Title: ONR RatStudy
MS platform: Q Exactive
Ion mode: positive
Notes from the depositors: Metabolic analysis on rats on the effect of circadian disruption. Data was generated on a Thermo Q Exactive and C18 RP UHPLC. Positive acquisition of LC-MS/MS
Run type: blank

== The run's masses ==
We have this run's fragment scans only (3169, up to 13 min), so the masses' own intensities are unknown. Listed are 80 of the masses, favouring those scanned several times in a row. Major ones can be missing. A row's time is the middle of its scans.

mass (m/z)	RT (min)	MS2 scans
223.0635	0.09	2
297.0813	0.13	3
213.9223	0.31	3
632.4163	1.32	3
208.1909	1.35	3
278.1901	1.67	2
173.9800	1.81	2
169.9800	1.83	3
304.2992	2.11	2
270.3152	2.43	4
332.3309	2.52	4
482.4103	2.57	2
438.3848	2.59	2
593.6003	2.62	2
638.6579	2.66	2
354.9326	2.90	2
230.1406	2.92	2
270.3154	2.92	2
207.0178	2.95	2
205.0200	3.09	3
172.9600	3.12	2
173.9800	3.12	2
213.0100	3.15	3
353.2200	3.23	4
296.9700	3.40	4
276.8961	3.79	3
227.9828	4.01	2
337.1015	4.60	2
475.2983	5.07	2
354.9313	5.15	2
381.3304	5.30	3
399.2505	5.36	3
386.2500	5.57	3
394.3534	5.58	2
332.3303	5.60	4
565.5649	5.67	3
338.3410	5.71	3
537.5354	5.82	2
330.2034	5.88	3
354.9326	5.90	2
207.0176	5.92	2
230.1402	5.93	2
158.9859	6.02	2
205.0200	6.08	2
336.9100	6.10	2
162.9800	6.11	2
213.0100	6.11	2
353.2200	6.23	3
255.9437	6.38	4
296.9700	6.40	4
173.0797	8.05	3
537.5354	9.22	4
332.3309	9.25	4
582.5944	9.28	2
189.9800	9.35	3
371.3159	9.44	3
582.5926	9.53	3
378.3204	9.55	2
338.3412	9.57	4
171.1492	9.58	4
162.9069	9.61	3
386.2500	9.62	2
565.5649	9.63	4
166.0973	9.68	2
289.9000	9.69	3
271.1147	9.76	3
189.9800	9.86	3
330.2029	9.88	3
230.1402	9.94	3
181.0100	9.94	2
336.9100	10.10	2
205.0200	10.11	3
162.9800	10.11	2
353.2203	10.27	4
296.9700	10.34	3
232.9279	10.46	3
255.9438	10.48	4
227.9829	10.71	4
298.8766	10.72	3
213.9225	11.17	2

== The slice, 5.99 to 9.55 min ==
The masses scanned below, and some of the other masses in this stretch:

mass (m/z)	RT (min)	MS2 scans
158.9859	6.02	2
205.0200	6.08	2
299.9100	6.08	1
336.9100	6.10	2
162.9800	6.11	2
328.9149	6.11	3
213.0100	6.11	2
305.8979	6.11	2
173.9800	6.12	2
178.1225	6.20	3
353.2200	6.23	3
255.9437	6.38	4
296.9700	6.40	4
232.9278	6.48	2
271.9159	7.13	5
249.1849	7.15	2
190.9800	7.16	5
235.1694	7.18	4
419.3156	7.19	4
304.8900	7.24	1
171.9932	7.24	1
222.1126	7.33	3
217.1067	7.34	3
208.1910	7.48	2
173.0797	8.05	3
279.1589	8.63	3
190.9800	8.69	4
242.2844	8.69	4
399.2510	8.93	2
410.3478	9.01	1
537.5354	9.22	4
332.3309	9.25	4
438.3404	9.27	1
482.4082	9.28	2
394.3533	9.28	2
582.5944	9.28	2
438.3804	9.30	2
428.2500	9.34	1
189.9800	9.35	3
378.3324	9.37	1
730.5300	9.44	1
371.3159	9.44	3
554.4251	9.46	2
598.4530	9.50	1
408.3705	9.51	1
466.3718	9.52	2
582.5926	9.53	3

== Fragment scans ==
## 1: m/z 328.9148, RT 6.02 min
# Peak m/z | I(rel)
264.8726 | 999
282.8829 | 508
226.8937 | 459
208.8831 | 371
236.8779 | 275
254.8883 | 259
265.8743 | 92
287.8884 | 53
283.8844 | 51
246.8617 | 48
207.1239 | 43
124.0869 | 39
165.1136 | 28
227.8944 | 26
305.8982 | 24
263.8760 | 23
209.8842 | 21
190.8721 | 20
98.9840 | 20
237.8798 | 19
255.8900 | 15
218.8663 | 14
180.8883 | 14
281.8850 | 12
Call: Likely inorganic or metal-containing ion. (p = 0.80)

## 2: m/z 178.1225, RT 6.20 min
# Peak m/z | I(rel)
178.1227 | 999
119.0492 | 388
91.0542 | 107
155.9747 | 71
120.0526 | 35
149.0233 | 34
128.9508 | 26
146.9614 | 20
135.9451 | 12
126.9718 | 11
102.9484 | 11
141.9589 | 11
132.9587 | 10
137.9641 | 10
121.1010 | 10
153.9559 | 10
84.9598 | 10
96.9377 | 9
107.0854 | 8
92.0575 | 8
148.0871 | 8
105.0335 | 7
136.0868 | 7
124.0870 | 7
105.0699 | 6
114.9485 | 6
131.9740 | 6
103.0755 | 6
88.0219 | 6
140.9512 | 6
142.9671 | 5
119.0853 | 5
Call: The ion is C11H16NO+. (p = 0.99).
Peak formulas, by exact mass: 178.1227 C11H16NO+ (precursor); 119.0492 C8H7O+ (loss of C3H9N); 91.0542 C7H7+ (loss of C4H9NO)

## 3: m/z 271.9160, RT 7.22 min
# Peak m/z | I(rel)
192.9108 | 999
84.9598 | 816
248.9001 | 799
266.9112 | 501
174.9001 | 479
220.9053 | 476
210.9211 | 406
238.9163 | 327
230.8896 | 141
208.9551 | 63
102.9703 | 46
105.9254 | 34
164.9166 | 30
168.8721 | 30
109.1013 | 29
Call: Likely inorganic or metal-containing ion. (p = 0.80)

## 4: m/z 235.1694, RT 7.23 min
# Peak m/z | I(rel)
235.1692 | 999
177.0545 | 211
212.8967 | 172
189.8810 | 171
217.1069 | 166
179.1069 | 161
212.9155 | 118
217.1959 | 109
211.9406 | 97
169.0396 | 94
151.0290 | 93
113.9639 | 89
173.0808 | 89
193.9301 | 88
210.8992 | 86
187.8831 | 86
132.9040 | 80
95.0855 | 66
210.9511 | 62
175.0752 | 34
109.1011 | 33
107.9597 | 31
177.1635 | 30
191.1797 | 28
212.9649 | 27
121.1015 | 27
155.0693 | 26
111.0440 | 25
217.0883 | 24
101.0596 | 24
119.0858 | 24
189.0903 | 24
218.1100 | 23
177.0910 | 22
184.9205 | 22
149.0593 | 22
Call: Likely formula C15H22O2 ([M+H]+, ion C15H23O2+).

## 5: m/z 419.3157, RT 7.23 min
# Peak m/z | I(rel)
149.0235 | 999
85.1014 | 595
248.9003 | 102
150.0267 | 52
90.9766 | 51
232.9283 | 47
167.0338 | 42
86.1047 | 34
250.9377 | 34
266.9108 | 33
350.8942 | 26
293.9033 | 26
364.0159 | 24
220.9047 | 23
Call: [M+H]+ of C26H42O4; a weak lead is Diisononyl phthalate, CC(C)CCCCCCOC(=O)c1ccccc1C(=O)OCCCCCCC(C)C or something close to it. (p = 0.63).
Peak formulas, by exact mass: 167.0338 C8H7O4+; 149.0235 C8H5O3+; 85.1014 C6H13+

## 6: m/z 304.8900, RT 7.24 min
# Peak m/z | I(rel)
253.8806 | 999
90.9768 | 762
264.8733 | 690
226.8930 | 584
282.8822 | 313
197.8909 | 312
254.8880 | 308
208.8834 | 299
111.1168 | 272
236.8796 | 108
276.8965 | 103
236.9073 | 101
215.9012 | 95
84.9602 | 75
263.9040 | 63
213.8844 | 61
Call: Likely inorganic or metal-containing ion. (p = 0.80)

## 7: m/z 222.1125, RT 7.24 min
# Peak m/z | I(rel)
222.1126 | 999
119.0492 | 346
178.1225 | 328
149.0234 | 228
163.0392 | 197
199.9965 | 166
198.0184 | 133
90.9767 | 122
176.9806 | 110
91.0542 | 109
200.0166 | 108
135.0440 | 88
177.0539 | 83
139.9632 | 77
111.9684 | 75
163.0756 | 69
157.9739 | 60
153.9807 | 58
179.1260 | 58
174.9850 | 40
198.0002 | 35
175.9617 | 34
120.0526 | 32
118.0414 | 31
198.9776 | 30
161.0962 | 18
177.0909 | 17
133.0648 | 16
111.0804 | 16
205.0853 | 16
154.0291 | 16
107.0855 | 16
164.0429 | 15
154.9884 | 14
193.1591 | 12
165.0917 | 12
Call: Ion formula probably C12H16NO3+. (p = 0.69).
Peak formulas, by exact mass: 222.1126 C12H16NO3+ (precursor); 205.0853 C12H13O3+ (loss of NH3); 178.1225 C11H16NO+ (loss of CO2); 177.0909 C11H13O2+ (loss of CH3NO); 177.0539 C10H9O3+ (loss of C2H7N); 163.0756 C10H11O2+ (loss of C2H5NO); 163.0392 C9H7O3+ (loss of C3H9N); 161.0962 C11H13O+ (loss of CH3NO2); 149.0234 C8H5O3+ (loss of C4H11N); 135.0440 C8H7O2+ (loss of C4H9NO); 133.0648 C9H9O+ (loss of C3H7NO2); 119.0492 C8H7O+; 111.0804 C7H11O+; 107.0855 C8H11+; 91.0542 C7H7+

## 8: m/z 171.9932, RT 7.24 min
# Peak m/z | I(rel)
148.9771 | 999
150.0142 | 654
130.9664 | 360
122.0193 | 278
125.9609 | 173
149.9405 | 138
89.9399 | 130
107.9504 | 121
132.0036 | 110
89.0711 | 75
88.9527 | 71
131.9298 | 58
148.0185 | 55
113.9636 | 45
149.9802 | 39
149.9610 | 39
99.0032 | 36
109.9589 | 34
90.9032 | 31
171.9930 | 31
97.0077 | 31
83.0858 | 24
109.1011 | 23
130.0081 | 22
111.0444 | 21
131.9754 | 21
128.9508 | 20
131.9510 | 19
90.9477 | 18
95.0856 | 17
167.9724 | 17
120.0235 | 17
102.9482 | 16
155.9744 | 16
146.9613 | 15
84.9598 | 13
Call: Likely inorganic or metal-containing ion. (p = 0.80)

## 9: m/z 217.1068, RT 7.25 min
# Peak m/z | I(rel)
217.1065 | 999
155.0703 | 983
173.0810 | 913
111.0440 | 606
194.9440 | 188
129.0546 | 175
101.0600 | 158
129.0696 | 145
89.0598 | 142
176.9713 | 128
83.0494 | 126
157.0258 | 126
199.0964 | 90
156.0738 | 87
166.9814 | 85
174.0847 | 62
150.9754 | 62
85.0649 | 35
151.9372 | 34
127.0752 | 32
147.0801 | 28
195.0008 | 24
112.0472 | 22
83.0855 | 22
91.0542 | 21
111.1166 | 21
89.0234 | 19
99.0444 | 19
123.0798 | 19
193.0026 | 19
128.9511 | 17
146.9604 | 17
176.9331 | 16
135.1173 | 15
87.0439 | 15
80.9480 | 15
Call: [M+H]+ of C10H16O5; a weak lead is Lactone G (AA-DEG), O=C1CCCCC(=O)OCCOCCO1 or something close to it. (p = 0.61).
Chance of each structure for C10H16O5 [M+H]+: Lactone G (AA-DEG), O=C1CCCCC(=O)OCCOCCO1 (0.31); not listed (0.69)
Peak formulas, by exact mass: 217.1065 C10H17O5+ (precursor); 199.0964 C10H15O4+ (loss of H2O); 173.0810 C8H13O4+ (loss of C2H4O); 155.0703 C8H11O3+ (loss of C2H6O2); 129.0546 C6H9O3+ (loss of C4H8O2); 111.0440 C6H7O2+; 101.0600 C5H9O2+; 89.0598 C4H9O2+; 83.0494 C5H7O+

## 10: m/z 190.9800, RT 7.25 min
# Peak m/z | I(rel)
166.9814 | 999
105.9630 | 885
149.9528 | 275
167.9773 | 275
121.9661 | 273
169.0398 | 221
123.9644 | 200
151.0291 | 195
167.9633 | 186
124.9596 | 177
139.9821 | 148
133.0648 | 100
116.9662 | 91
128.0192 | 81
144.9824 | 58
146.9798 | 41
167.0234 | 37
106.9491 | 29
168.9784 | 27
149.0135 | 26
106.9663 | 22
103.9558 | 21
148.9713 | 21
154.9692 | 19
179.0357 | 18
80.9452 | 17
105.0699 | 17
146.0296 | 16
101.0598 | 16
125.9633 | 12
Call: Likely inorganic or metal-containing ion. (p = 0.80)

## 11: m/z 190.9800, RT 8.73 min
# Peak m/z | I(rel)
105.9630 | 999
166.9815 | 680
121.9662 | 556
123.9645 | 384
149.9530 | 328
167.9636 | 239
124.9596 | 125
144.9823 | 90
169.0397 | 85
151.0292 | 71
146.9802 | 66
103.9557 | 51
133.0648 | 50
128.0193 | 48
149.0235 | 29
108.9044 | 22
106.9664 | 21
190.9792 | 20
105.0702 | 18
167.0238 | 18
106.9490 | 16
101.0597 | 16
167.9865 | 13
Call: Likely inorganic or metal-containing ion. (p = 0.80)

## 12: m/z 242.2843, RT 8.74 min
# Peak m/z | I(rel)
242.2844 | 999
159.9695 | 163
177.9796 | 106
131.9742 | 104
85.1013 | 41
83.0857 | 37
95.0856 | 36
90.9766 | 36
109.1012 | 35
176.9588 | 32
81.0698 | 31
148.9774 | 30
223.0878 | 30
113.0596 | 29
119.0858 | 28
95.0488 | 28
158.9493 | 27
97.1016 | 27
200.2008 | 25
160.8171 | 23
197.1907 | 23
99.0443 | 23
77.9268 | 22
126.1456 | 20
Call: The ion is C16H36N+.

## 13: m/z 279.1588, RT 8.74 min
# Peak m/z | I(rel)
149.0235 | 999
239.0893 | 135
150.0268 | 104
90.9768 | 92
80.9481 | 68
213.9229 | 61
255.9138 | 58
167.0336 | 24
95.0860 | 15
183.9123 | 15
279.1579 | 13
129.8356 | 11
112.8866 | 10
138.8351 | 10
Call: Likely formula C16H22O4 ([M+H]+, ion C16H23O4+). (p = 0.87). Likely class: Benzene and substituted derivatives. A better scan would help confirm this.
Chance of each structure for C16H22O4 [M+H]+: Octyl hydrogen phthalate, CCCCCCCCOC(=O)c1ccccc1C(=O)O (0.18); Dibutyl phthalate, CCCCOC(=O)c1ccccc1C(=O)OCCCC (0.06); Diisobutyl phthalate, CC(C)COC(=O)c1ccccc1C(=O)OCC(C)C (0.04); not listed (0.72)
Peak formulas, by exact mass: 279.1579 C16H23O4+ (precursor); 149.0235 C8H5O3+

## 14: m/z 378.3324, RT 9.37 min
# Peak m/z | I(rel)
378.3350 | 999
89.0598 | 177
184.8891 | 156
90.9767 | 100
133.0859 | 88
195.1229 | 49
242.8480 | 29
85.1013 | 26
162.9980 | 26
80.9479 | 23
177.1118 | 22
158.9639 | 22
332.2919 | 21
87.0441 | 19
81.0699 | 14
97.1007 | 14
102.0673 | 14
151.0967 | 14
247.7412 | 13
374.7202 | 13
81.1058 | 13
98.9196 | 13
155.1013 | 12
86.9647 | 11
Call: Likely formula C22H45NO2 ([M+Na]+, ion C22H45NNaO2+). Another ion of the same compound would help confirm this. (p = 0.79).
Peak formulas, by exact mass: 378.3350 C22H45NNaO2+ (precursor); 332.2919 C20H39NNaO+ (loss of C2H6O); 97.1007 C7H13+; 87.0441 C4H7O2+; 85.1013 C6H13+; 81.0699 C6H9+

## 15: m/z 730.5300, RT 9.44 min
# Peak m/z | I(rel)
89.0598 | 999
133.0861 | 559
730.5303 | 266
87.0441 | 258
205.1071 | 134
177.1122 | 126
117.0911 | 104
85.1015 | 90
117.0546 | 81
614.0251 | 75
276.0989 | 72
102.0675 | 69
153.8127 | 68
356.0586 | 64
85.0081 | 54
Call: Ion formula probably C36H76NO13+. (p = 0.70).
Chance of each structure for C36H72O13 [M+NH4]+: CCCCCCCCCCCCOCCOCCOCCOCCOCCOCCOCCOCCOCCOCCOCCC(=O)OC (0.29); CCCCCCCCCCCCOCCOCCOCCOCCOCCOCCOCCOCCOCCOCCOCCOC(C)=O (0.24); not listed (0.47)
Peak formulas, by exact mass: 730.5303 C36H76NO13+ (precursor); 205.1071 C9H17O5+; 177.1122 C8H17O4+; 133.0861 C6H13O3+; 117.0911 C6H13O2+; 117.0546 C5H9O3+; 89.0598 C4H9O2+; 87.0441 C4H7O2+; 85.1015 C6H13+

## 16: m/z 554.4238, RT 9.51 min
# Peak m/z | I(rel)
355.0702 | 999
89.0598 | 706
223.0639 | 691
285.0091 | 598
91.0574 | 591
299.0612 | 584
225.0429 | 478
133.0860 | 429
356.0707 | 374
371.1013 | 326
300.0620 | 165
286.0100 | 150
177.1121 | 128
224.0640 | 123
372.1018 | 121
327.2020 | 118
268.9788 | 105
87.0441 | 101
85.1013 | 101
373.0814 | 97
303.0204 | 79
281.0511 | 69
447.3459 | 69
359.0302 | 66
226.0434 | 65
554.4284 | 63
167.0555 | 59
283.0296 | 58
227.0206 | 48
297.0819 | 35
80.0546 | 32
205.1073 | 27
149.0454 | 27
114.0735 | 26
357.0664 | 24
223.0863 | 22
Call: Likely siloxane background ion. (p = 0.95)

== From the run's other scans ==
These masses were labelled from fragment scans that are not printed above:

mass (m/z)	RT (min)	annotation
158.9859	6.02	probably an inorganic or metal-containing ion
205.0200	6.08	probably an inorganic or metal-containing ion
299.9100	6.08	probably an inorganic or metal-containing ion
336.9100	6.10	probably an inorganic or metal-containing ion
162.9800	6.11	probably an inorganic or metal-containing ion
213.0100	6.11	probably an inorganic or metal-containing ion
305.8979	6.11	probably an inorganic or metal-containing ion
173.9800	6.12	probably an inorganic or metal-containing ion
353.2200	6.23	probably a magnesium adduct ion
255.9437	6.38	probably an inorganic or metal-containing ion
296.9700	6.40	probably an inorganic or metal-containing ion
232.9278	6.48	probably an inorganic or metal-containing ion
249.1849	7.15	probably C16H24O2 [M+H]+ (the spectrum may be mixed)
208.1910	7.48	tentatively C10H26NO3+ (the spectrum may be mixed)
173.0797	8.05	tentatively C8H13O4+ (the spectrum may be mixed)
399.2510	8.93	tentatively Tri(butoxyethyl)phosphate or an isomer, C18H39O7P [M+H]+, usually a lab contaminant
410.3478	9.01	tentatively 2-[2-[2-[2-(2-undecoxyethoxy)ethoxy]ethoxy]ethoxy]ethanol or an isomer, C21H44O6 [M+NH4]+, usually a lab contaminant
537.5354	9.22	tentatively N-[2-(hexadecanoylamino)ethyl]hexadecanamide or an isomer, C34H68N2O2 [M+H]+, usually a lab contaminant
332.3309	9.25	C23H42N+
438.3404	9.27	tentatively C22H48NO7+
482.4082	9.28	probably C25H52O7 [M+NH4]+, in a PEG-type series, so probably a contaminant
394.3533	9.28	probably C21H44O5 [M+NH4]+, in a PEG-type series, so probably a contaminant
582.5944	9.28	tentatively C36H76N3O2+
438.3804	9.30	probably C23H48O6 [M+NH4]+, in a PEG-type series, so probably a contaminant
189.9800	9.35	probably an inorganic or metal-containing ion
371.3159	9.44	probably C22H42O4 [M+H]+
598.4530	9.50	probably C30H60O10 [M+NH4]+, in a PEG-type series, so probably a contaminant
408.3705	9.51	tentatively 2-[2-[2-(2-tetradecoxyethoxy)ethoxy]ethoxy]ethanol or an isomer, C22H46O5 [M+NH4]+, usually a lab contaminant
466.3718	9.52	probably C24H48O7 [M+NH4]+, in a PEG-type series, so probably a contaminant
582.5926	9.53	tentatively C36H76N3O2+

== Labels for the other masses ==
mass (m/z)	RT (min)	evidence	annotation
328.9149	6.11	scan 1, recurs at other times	probably an inorganic or metal-containing ion (perhaps background, or a peak's tail)
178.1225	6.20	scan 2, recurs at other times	C11H16NO+ (perhaps background, or a peak's tail)
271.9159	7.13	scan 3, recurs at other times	probably an inorganic or metal-containing ion (perhaps background, or a peak's tail)
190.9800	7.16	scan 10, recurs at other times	probably an inorganic or metal-containing ion (perhaps background, or a peak's tail)
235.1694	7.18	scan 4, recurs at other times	probably C15H22O2 [M+H]+ (perhaps background, or a peak's tail)
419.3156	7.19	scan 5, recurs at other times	tentatively Diisononyl phthalate or an isomer, C26H42O4 [M+H]+, usually a lab contaminant (perhaps background, or a peak's tail)
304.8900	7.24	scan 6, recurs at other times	probably an inorganic or metal-containing ion (perhaps background, or a peak's tail)
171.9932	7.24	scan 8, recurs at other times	probably an inorganic or metal-containing ion (perhaps background, or a peak's tail)
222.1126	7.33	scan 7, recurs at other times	tentatively C12H16NO3+ (perhaps background, or a peak's tail)
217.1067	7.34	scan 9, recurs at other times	tentatively Lactone G (AA-DEG) or an isomer, C10H16O5 [M+H]+, usually a lab contaminant (perhaps background, or a peak's tail)
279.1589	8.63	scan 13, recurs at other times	probably C16H22O4 [M+H]+ (perhaps background, or a peak's tail)
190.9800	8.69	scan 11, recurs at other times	probably an inorganic or metal-containing ion (perhaps background, or a peak's tail)
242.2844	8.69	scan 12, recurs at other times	probably C16H36N+ (perhaps background, or a peak's tail)
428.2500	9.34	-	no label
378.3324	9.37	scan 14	probably C22H45NO2 [M+Na]+
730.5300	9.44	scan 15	tentatively C36H76NO13+
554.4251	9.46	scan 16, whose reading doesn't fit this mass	likely a PEG-type polymer or detergent, one of a series 44.026 Da apart in neutral mass